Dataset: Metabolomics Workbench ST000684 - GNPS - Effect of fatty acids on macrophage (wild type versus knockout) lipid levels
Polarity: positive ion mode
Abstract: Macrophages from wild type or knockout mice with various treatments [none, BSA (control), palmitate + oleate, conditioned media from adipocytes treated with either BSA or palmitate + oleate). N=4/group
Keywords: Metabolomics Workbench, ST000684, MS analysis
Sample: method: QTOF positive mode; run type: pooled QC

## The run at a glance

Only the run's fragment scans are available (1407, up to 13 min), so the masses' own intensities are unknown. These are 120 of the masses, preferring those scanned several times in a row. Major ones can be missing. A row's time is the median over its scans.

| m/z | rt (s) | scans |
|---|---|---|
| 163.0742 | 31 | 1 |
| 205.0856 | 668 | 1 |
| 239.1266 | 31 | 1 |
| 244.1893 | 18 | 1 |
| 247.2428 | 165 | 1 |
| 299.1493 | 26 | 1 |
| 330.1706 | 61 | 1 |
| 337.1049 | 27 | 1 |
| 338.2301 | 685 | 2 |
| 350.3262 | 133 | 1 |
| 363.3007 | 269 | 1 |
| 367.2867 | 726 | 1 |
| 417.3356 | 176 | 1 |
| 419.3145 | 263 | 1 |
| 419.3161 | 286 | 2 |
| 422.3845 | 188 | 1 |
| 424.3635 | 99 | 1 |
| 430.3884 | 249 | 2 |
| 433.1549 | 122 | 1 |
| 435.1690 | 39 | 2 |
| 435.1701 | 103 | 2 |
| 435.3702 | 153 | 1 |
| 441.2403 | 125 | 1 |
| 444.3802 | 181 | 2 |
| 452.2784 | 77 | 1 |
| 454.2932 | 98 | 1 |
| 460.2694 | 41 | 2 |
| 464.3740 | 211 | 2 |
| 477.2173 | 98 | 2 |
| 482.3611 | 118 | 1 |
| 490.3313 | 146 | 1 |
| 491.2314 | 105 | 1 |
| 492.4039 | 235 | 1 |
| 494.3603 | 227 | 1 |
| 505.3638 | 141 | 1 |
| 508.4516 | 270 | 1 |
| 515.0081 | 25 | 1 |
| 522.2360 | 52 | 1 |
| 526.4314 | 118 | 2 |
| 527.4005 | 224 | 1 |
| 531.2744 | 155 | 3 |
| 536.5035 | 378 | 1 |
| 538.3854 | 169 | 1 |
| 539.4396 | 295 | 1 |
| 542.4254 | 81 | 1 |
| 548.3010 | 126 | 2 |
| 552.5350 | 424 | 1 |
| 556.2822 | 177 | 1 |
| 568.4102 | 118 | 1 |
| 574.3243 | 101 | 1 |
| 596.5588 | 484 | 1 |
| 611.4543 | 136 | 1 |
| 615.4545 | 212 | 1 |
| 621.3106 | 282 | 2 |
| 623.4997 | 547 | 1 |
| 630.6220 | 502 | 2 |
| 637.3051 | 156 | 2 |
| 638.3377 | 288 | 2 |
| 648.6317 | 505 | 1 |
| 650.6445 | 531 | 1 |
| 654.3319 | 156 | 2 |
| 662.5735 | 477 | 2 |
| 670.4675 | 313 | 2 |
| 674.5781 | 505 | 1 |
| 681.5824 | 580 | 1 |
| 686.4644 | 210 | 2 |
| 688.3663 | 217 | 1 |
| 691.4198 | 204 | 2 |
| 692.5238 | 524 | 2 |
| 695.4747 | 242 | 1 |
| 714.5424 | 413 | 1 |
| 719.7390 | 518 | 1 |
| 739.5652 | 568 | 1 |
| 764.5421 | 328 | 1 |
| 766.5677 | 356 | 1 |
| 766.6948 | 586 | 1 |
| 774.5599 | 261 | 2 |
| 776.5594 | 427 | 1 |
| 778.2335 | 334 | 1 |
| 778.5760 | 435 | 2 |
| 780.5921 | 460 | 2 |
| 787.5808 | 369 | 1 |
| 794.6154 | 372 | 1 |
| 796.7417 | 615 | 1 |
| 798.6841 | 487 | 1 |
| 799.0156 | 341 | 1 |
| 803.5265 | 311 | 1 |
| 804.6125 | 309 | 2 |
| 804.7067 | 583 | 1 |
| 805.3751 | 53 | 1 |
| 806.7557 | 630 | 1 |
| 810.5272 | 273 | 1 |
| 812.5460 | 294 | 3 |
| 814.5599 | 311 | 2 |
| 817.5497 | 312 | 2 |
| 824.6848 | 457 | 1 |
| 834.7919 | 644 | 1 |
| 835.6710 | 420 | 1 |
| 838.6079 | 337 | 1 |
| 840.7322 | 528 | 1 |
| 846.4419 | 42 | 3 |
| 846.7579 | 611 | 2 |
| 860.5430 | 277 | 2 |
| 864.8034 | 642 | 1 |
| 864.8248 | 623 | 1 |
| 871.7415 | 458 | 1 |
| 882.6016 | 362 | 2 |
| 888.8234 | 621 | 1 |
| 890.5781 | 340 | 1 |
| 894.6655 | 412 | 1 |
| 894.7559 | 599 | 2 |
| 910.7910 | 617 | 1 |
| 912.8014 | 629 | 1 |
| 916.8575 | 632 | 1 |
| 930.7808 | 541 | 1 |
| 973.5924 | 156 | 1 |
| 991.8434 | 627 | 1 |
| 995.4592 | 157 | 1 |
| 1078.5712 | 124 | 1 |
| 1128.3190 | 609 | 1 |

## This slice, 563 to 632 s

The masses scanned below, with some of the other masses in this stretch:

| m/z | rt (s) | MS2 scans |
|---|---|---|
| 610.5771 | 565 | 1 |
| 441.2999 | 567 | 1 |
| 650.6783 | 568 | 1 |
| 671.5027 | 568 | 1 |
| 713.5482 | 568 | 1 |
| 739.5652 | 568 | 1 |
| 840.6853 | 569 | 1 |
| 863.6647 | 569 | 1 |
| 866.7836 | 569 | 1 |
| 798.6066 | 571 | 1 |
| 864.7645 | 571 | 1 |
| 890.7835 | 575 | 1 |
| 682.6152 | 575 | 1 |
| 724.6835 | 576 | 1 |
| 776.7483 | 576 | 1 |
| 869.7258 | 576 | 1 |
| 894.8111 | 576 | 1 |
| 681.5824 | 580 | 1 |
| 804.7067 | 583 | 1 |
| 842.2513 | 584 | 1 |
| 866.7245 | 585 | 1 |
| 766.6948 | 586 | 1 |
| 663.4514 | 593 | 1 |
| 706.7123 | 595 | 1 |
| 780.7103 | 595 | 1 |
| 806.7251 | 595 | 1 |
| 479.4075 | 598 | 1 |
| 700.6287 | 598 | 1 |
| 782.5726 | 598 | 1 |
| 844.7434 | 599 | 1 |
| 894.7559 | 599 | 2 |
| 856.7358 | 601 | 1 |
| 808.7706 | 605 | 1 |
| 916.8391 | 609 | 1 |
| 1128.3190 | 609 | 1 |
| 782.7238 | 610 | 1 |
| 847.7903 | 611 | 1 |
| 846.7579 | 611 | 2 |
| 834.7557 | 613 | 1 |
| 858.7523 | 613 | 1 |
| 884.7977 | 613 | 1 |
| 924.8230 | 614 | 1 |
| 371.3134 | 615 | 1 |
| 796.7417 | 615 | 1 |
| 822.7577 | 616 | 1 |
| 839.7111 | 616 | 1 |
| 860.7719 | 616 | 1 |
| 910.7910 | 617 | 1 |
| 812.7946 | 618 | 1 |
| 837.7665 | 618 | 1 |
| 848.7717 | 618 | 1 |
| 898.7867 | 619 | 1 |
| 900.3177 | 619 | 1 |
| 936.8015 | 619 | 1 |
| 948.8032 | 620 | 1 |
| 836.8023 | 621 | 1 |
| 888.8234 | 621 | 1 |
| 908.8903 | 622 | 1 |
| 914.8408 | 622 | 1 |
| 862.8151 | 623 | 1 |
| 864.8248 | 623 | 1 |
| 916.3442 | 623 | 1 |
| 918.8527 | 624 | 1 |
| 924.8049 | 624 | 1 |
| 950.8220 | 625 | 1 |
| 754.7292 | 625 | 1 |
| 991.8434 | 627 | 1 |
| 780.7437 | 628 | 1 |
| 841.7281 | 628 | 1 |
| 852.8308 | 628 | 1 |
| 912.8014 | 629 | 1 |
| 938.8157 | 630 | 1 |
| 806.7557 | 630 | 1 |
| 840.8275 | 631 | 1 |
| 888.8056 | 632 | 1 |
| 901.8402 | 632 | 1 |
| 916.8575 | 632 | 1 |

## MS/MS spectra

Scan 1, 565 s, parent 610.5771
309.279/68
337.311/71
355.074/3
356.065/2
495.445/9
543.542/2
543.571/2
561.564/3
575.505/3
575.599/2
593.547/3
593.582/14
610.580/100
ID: Formula candidates: C38H76NO4+ 0.81. Under C38H76NO4+: assigned ions: 593.547 C38H73O4+, 337.311 C22H41O2+, 309.279 C20H37O2+. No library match.

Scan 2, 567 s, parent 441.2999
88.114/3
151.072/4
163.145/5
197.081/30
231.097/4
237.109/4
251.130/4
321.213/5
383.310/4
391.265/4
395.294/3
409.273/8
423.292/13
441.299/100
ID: Losses from the precursor: CH4O to 409.273, CH2O2 to 395.294. No formula scored well. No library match.

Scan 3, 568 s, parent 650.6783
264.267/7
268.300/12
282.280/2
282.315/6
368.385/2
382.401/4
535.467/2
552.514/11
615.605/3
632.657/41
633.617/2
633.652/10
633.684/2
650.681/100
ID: Tentative composition C43H88NO2+. This scan alone may not settle the call.

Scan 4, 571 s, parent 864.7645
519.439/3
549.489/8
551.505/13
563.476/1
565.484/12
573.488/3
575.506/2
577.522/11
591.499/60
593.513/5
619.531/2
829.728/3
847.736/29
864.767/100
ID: Tentative composition C53H102NO7+.
Peak assignments:
- 519.439: C33H59O4+
- 549.489: C35H65O4+
- 551.505: C35H67O4+
- 565.484: C35H65O5+
- 591.499: C37H67O5+
- 593.513: C37H69O5+
- 829.728: C53H97O6+
- 847.736: C53H99O7+
- 864.767: C53H102NO7+ precursor

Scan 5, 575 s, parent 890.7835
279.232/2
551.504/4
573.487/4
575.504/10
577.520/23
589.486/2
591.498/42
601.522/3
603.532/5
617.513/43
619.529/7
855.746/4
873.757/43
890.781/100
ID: Tentative composition C55H104NO7+.
Peak assignments:
- 279.232: C18H31O2+
- 551.504: C35H67O4+
- 573.487: C37H65O4+
- 575.504: C37H67O4+
- 577.520: C37H69O4+
- 591.498: C37H67O5+
- 603.532: C39H71O4+
- 617.513: C39H69O5+
- 619.529: C39H71O5+
- 855.746: C55H99O6+
- 873.757: C55H101O7+
- 890.781: C55H104NO7+ precursor

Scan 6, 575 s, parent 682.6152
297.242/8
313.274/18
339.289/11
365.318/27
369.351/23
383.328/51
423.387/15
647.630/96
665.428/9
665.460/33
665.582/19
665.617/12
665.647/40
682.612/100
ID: Tentative composition C45H80NO3+. This scan alone may not settle the call.

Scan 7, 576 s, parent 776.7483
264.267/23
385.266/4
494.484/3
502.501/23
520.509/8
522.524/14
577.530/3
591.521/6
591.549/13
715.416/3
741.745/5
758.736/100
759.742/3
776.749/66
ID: Tentatively CCCCCCCCCCCCCC=CC(O)C(COC(=O)CCCCCCCCCCCCCCC)NC(=O)CCCCCCCCCCCCCCC or a related isomer (C50H97NO4, [M+H]+). Class: Fatty Acyls.
Peak assignments:
- 264.267: C18H34N+
- 520.509: C34H66NO2+
- 522.524: C34H68NO2+
- 758.736: C50H96NO3+
- 776.749: C50H98NO4+ precursor

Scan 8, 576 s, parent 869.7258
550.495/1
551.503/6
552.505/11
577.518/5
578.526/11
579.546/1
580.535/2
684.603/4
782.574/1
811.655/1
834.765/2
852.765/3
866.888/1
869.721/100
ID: Tentative composition C53H98NaO7+.

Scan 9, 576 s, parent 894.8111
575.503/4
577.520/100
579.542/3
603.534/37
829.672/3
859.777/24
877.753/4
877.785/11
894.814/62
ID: Tentative composition C55H108NO7+.
Peak assignments:
- 577.520: C37H69O4+
- 859.777: C55H103O6+
- 877.785: C55H105O7+
- 894.814: C55H108NO7+ precursor

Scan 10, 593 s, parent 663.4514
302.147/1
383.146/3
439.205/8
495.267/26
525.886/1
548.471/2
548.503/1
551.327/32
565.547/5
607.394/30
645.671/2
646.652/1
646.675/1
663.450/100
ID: Tentatively Tris(2,4-di-tert-butylphenyl)phosphate, CC(C)(C)c1ccc(OP(=O)(Oc2ccc(C(C)(C)C)cc2C(C)(C)C)Oc2ccc(C(C)(C)C)cc2C(C)(C)C)c(C(C)(C)C)c1 or a related isomer (C42H63O4P, [M+H]+). This scan alone may not settle the call.
Peak assignments:
- 439.205: C26H32O4P+
- 495.267: C30H40O4P+
- 551.327: C34H48O4P+
- 663.450: C42H64O4P+ precursor
Chance of each structure for C42H63O4P [M+H]+:
- Tris(2,4-di-tert-butylphenyl)phosphate, CC(C)(C)c1ccc(OP(=O)(Oc2ccc(C(C)(C)C)cc2C(C)(C)C)Oc2ccc(C(C)(C)C)cc2C(C)(C)C)c(C(C)(C)C)c1 (32%)
- tris(3,5-ditert-butylphenyl) phosphate, CC(C)(C)c1cc(OP(=O)(Oc2cc(C(C)(C)C)cc(C(C)(C)C)c2)Oc2cc(C(C)(C)C)cc(C(C)(C)C)c2)cc(C(C)(C)C)c1 (6%)
- tris(2,5-ditert-butylphenyl) phosphate, CC(C)(C)c1ccc(C(C)(C)C)c(OP(=O)(Oc2cc(C(C)(C)C)ccc2C(C)(C)C)Oc2cc(C(C)(C)C)ccc2C(C)(C)C)c1 (4%)
- tris(3,4-ditert-butylphenyl) phosphate, CC(C)(C)c1ccc(OP(=O)(Oc2ccc(C(C)(C)C)c(C(C)(C)C)c2)Oc2ccc(C(C)(C)C)c(C(C)(C)C)c2)cc1C(C)(C)C (4%)
- tris(2,3-ditert-butylphenyl) phosphate, CC(C)(C)c1cccc(OP(=O)(Oc2cccc(C(C)(C)C)c2C(C)(C)C)Oc2cccc(C(C)(C)C)c2C(C)(C)C)c1C(C)(C)C (4%)
- other (50%)

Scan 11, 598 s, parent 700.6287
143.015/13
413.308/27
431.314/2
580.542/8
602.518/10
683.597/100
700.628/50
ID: Tentatively octadecyl 3-(3-octadecoxy-3-oxopropyl)sulfanylpropanoate, CCCCCCCCCCCCCCCCCCOC(=O)CCSCCC(=O)OCCCCCCCCCCCCCCCCCC or a related isomer (C42H82O4S, [M+NH4]+).
Peak assignments:
- 602.518: C35H72NO4S+
- 683.597: C42H83O4S+
- 700.628: C42H86NO4S+ precursor

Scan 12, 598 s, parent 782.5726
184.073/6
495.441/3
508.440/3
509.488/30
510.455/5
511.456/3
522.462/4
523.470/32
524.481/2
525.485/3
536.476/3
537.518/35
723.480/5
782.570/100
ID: Tentatively the lipid PC 36:4 (C44H80NO8P, [M+H]+).
Peak assignments:
- 184.073: C5H15NO4P+
- 495.441: C31H59O4+
- 522.462: C29H65NO4P+
- 523.470: C33H63O4+
- 524.481: C36H62NO+
- 525.485: C33H65O4+
- 782.570: C44H81NO8P+ precursor

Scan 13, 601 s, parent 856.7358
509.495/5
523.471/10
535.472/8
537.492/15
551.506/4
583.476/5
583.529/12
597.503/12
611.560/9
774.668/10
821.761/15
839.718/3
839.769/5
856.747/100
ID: The ion is C54H98NO6+. Class: Glycerolipids.
Peak assignments:
- 523.471: C33H63O4+
- 535.472: C34H63O4+
- 537.492: C37H63NO+•
- 551.506: C38H65NO+•
- 583.529: C36H71O5+
- 611.560: C38H75O5+
- 774.668: C49H90O6+•
- 856.747: C54H98NO6+ precursor

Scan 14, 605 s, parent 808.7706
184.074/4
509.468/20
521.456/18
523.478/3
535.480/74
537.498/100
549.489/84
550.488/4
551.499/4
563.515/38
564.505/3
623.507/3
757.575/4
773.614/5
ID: Tentative composition C51H102NO5+.

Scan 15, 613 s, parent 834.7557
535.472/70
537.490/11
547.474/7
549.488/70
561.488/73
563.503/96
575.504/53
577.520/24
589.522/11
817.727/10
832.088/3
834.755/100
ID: triacylglycerol; TG 49:2; C52H96O6; [M+NH4]+. Sum composition; the individual chains are not resolved.
Peak assignments:
- 535.472: C34H63O4+
- 537.490: C34H65O4+
- 547.474: C35H63O4+
- 549.488: C35H65O4+
- 561.488: C36H65O4+
- 563.503: C36H67O4+
- 575.504: C37H67O4+
- 577.520: C37H69O4+
- 589.522: C38H69O4+
- 817.727: C52H97O6+
- 834.755: C52H100NO6+ precursor

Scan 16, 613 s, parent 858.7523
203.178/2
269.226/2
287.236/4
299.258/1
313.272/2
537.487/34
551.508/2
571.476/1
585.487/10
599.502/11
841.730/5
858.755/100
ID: [M+NH4]+ of TG 51:4, C54H96O6 (rule-based lipid annotation).
Peak assignments:
- 203.178: C15H23+
- 269.226: C20H29+
- 287.236: C20H31O+
- 299.258: C18H35O3+
- 313.272: C19H37O3+
- 537.487: C34H65O4+
- 585.487: C38H65O4+
- 599.502: C39H67O4+
- 841.730: C54H97O6+
- 858.755: C54H100NO6+ precursor

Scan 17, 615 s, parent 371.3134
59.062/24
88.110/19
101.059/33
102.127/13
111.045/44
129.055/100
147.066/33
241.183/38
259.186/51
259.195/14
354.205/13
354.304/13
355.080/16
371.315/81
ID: By mass alone: 129.055 C6H9O3+, 111.045 C6H7O2+. No formula scored well. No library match.

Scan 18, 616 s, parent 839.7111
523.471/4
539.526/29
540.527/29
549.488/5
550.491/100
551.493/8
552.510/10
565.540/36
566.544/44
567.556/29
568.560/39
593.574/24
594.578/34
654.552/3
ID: Elutes with scan 15, and together they fit one molecule, C52H96O6, as [M+NH4]+ there and [M+Na]+ here. That would make the ion C52H96NaO6+.
Peak assignments:
- 540.527: C38H68O+•
- 566.544: C40H70O+•
- 568.560: C40H72O+•

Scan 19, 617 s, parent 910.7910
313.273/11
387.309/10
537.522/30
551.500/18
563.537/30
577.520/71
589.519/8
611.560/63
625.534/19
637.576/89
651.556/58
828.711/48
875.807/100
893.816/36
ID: Tentative composition C58H104NO6+. Class: Glycerolipids.
Peak assignments:
- 313.273: C19H37O3+
- 387.309: C22H43O5+
- 537.522: C35H69O3+
- 551.500: C35H67O4+
- 563.537: C37H71O3+
- 577.520: C37H69O4+
- 589.519: C38H69O4+
- 611.560: C38H75O5+
- 637.576: C40H77O5+
- 651.556: C40H75O6+
- 828.711: C52H94NO6+

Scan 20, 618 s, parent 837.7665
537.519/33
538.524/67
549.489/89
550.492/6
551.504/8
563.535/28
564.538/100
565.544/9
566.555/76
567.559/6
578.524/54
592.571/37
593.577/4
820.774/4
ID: The ion is C51H101N2O6+. Another ion of the same compound would help confirm this.

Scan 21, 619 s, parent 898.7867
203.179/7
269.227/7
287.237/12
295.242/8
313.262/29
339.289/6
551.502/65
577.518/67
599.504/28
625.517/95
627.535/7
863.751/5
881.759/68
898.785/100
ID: The ion is C57H104NO6+. Class: Glycerolipids.
Peak assignments:
- 203.179: C15H23+
- 269.227: C20H29+
- 287.237: C20H31O+
- 295.242: C22H31+
- 339.289: C21H39O3+
- 551.502: C35H67O4+
- 577.518: C37H69O4+
- 599.504: C39H67O4+
- 625.517: C41H69O4+
- 627.535: C41H71O4+
- 863.751: C57H99O5+
- 881.759: C57H101O6+
- 898.785: C57H104NO6+ precursor

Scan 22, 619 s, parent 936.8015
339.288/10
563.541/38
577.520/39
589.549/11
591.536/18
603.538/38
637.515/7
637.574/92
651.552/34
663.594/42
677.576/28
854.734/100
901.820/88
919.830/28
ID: Tentative composition C60H106NO6+.
Peak assignments:
- 339.288: C21H39O3+
- 577.520: C37H69O4+
- 591.536: C38H71O4+
- 603.538: C42H69NO+•
- 637.515: C42H69O4+
- 637.574: C40H77O5+
- 651.552: C40H75O6+
- 663.594: C42H79O5+
- 677.576: C45H75NO3+•

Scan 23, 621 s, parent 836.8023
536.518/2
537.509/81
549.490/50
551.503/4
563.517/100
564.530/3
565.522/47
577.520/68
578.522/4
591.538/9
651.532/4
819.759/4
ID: Tentative composition C53H106NO5+.

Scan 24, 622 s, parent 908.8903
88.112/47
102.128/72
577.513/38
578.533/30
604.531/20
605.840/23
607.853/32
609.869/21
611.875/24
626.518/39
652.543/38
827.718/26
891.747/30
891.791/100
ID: By mass alone: 102.128 C6H16N+, 88.112 C5H14N+. No formula scored well. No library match.

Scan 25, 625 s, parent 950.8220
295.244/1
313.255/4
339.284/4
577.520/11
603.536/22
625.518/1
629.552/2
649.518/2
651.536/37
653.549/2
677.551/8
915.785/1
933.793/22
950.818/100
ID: The ion is C61H108NO6+. Class: Glycerolipids.
Peak assignments:
- 577.520: C37H69O4+
- 629.552: C41H73O4+
- 649.518: C43H69O4+
- 651.536: C43H71O4+
- 653.549: C43H73O4+
- 677.551: C45H73O4+
- 933.793: C61H105O6+
- 950.818: C61H108NO6+ precursor

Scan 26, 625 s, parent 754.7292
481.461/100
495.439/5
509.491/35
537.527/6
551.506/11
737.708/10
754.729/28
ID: Tentative composition C47H96NO5+.
Peak assignments:
- 481.461: C31H61O3+
- 509.491: C33H65O3+
- 754.729: C47H96NO5+ precursor

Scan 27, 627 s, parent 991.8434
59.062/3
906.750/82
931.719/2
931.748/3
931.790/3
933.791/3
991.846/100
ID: The ion is C63H111N2O6+. Another ion of the same compound would help confirm this.
Peak assignments:
- 906.750: C58H100NO6+
- 991.846: C63H111N2O6+ precursor

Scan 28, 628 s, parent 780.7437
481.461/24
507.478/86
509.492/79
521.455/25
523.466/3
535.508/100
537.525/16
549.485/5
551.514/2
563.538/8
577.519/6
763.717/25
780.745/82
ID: C49H98NO5+; most likely C49H94O5 as [M+NH4]+. No structure assigned. Class: Glycerolipids.
Peak assignments:
- 481.461: C31H61O3+
- 507.478: C33H63O3+
- 509.492: C33H65O3+
- 535.508: C35H67O3+
- 537.525: C35H69O3+
- 563.538: C37H71O3+
- 763.717: C49H95O5+
- 780.745: C49H98NO5+ precursor

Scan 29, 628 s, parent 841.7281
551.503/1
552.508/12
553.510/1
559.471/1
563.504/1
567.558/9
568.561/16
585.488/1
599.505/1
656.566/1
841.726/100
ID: The ion is C52H98NaO6+. Another ion of the same compound would help confirm this.

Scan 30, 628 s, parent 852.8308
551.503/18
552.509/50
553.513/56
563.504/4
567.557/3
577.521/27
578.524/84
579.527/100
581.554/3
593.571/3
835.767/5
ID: Tentative composition C54H108NO5+. What was isolated is the M+2 isotope of that ion.

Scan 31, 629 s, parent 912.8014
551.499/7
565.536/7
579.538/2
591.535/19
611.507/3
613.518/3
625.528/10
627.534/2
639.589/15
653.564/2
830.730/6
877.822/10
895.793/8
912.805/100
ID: Tentative composition C58H106NO6+.
Peak assignments:
- 565.536: C40H69O+
- 579.538: C40H69NO+•
- 591.535: C38H71O4+
- 613.518: C40H69O4+
- 639.589: C40H79O5+
- 830.730: C53H98O6+•
- 895.793: C58H105NO5+•
- 912.805: C58H106NO6+ precursor

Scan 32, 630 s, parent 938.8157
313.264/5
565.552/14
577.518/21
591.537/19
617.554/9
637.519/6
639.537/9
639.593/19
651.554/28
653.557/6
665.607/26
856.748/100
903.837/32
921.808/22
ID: Tentative composition C60H108NO6+.
Peak assignments:
- 565.552: C37H73O3+
- 577.518: C37H69O4+
- 637.519: C42H69O4+
- 639.537: C42H71O4+
- 639.593: C40H79O5+
- 651.554: C40H75O6+
- 665.607: C42H81O5+
- 856.748: C55H100O6+•
- 921.808: C60H107NO5+•

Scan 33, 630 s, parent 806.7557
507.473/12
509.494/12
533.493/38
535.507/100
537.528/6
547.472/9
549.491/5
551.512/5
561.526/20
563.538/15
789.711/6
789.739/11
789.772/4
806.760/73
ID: Tentative composition C51H100NO5+.
Peak assignments:
- 509.494: C33H65O3+
- 533.493: C35H65O3+
- 535.507: C35H67O3+
- 561.526: C37H69O3+
- 563.538: C37H71O3+
- 806.760: C51H100NO5+ precursor

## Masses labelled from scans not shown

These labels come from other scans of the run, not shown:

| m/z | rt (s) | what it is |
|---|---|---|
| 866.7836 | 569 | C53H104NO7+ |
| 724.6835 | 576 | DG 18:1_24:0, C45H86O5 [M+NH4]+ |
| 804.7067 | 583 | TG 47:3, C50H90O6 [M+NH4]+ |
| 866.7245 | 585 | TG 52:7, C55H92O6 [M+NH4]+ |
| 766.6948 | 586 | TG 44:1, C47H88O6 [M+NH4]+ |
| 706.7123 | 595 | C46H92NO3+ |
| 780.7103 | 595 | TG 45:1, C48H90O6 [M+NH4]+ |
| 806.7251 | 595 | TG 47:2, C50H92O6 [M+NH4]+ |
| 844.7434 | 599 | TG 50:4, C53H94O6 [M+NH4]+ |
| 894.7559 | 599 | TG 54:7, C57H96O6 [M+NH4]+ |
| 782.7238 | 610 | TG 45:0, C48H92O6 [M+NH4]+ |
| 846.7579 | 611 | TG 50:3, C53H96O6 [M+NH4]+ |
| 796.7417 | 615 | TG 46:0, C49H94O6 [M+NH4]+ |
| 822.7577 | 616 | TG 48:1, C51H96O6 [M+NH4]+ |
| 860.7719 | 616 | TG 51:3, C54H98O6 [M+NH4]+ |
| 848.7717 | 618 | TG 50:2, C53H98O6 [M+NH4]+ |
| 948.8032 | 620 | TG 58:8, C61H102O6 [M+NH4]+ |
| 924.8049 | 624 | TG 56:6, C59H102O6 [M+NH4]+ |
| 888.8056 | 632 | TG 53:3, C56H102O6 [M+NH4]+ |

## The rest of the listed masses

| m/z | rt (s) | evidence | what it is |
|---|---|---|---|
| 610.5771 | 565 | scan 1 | not assigned |
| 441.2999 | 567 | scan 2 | not assigned |
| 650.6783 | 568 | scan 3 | tentatively C43H88NO2+ |
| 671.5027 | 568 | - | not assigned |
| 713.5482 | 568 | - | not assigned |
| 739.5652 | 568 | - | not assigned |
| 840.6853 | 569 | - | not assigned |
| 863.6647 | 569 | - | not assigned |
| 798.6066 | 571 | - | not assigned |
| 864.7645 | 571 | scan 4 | tentatively C53H102NO7+ |
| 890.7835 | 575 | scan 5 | tentatively C55H104NO7+ |
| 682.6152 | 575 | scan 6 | tentatively C45H80NO3+ |
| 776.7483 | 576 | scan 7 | tentatively CCCCCCCCCCCCCC=CC(O)C(COC(=O)CCCCCCCCCCCCCCC)NC(=O)CCCCCCCCCCCCCCC or an isomer, C50H97NO4 [M+H]+ |
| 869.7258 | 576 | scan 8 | tentatively C53H98NaO7+ |
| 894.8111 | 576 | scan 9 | tentatively C55H108NO7+ |
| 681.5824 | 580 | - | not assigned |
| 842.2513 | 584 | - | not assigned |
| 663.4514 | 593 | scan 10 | tentatively Tris(2,4-di-tert-butylphenyl)phosphate or an isomer, C42H63O4P [M+H]+, usually a lab contaminant |
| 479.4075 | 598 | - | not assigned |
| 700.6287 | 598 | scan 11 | tentatively octadecyl 3-(3-octadecoxy-3-oxopropyl)sulfanylpropanoate or an isomer, C42H82O4S [M+NH4]+, usually a lab contaminant |
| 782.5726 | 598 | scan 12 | tentatively PC 36:4, C44H80NO8P [M+H]+ |
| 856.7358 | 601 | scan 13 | C54H98NO6+ |
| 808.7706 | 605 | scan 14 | tentatively C51H102NO5+ |
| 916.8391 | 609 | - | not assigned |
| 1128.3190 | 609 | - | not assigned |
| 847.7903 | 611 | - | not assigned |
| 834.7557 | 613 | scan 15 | TG 49:2, C52H96O6 [M+NH4]+ |
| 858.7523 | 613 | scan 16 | TG 51:4, C54H96O6 [M+NH4]+ |
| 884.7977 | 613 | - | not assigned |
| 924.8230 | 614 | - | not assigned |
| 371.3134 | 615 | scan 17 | not assigned |
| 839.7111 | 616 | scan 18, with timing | probably [M+Na]+ of the molecule that gives 834.7557 (TG 49:2) |
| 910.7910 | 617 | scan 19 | tentatively C58H104NO6+ |
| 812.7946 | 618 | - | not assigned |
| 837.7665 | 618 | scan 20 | probably C51H101N2O6+ |
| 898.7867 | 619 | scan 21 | C57H104NO6+ |
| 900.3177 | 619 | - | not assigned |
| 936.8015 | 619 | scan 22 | tentatively C60H106NO6+ |
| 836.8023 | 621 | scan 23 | tentatively C53H106NO5+ |
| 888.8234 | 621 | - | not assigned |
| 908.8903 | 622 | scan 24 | not assigned |
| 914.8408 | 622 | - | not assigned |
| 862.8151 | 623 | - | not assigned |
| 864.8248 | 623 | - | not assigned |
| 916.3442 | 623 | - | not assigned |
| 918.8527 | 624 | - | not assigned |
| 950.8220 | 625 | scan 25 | C61H108NO6+ |
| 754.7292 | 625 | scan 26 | tentatively C47H96NO5+ |
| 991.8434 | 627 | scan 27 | probably C63H111N2O6+ |
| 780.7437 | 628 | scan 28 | probably C49H94O5 [M+NH4]+ |
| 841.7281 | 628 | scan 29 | probably C52H98NaO6+ |
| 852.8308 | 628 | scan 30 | perhaps an isotope peak of C54H108NO5+ |
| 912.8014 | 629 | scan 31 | tentatively C58H106NO6+ |
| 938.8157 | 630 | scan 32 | tentatively C60H108NO6+ |
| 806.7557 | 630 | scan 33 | tentatively C51H100NO5+ |
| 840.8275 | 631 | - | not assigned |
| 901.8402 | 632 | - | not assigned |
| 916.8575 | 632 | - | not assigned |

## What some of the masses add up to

- At 613 s, 2 masses probably come from one molecule, TG 49:2 (C52H96O6): 834.7557 [M+NH4]+ and 839.7111 [M+Na]+.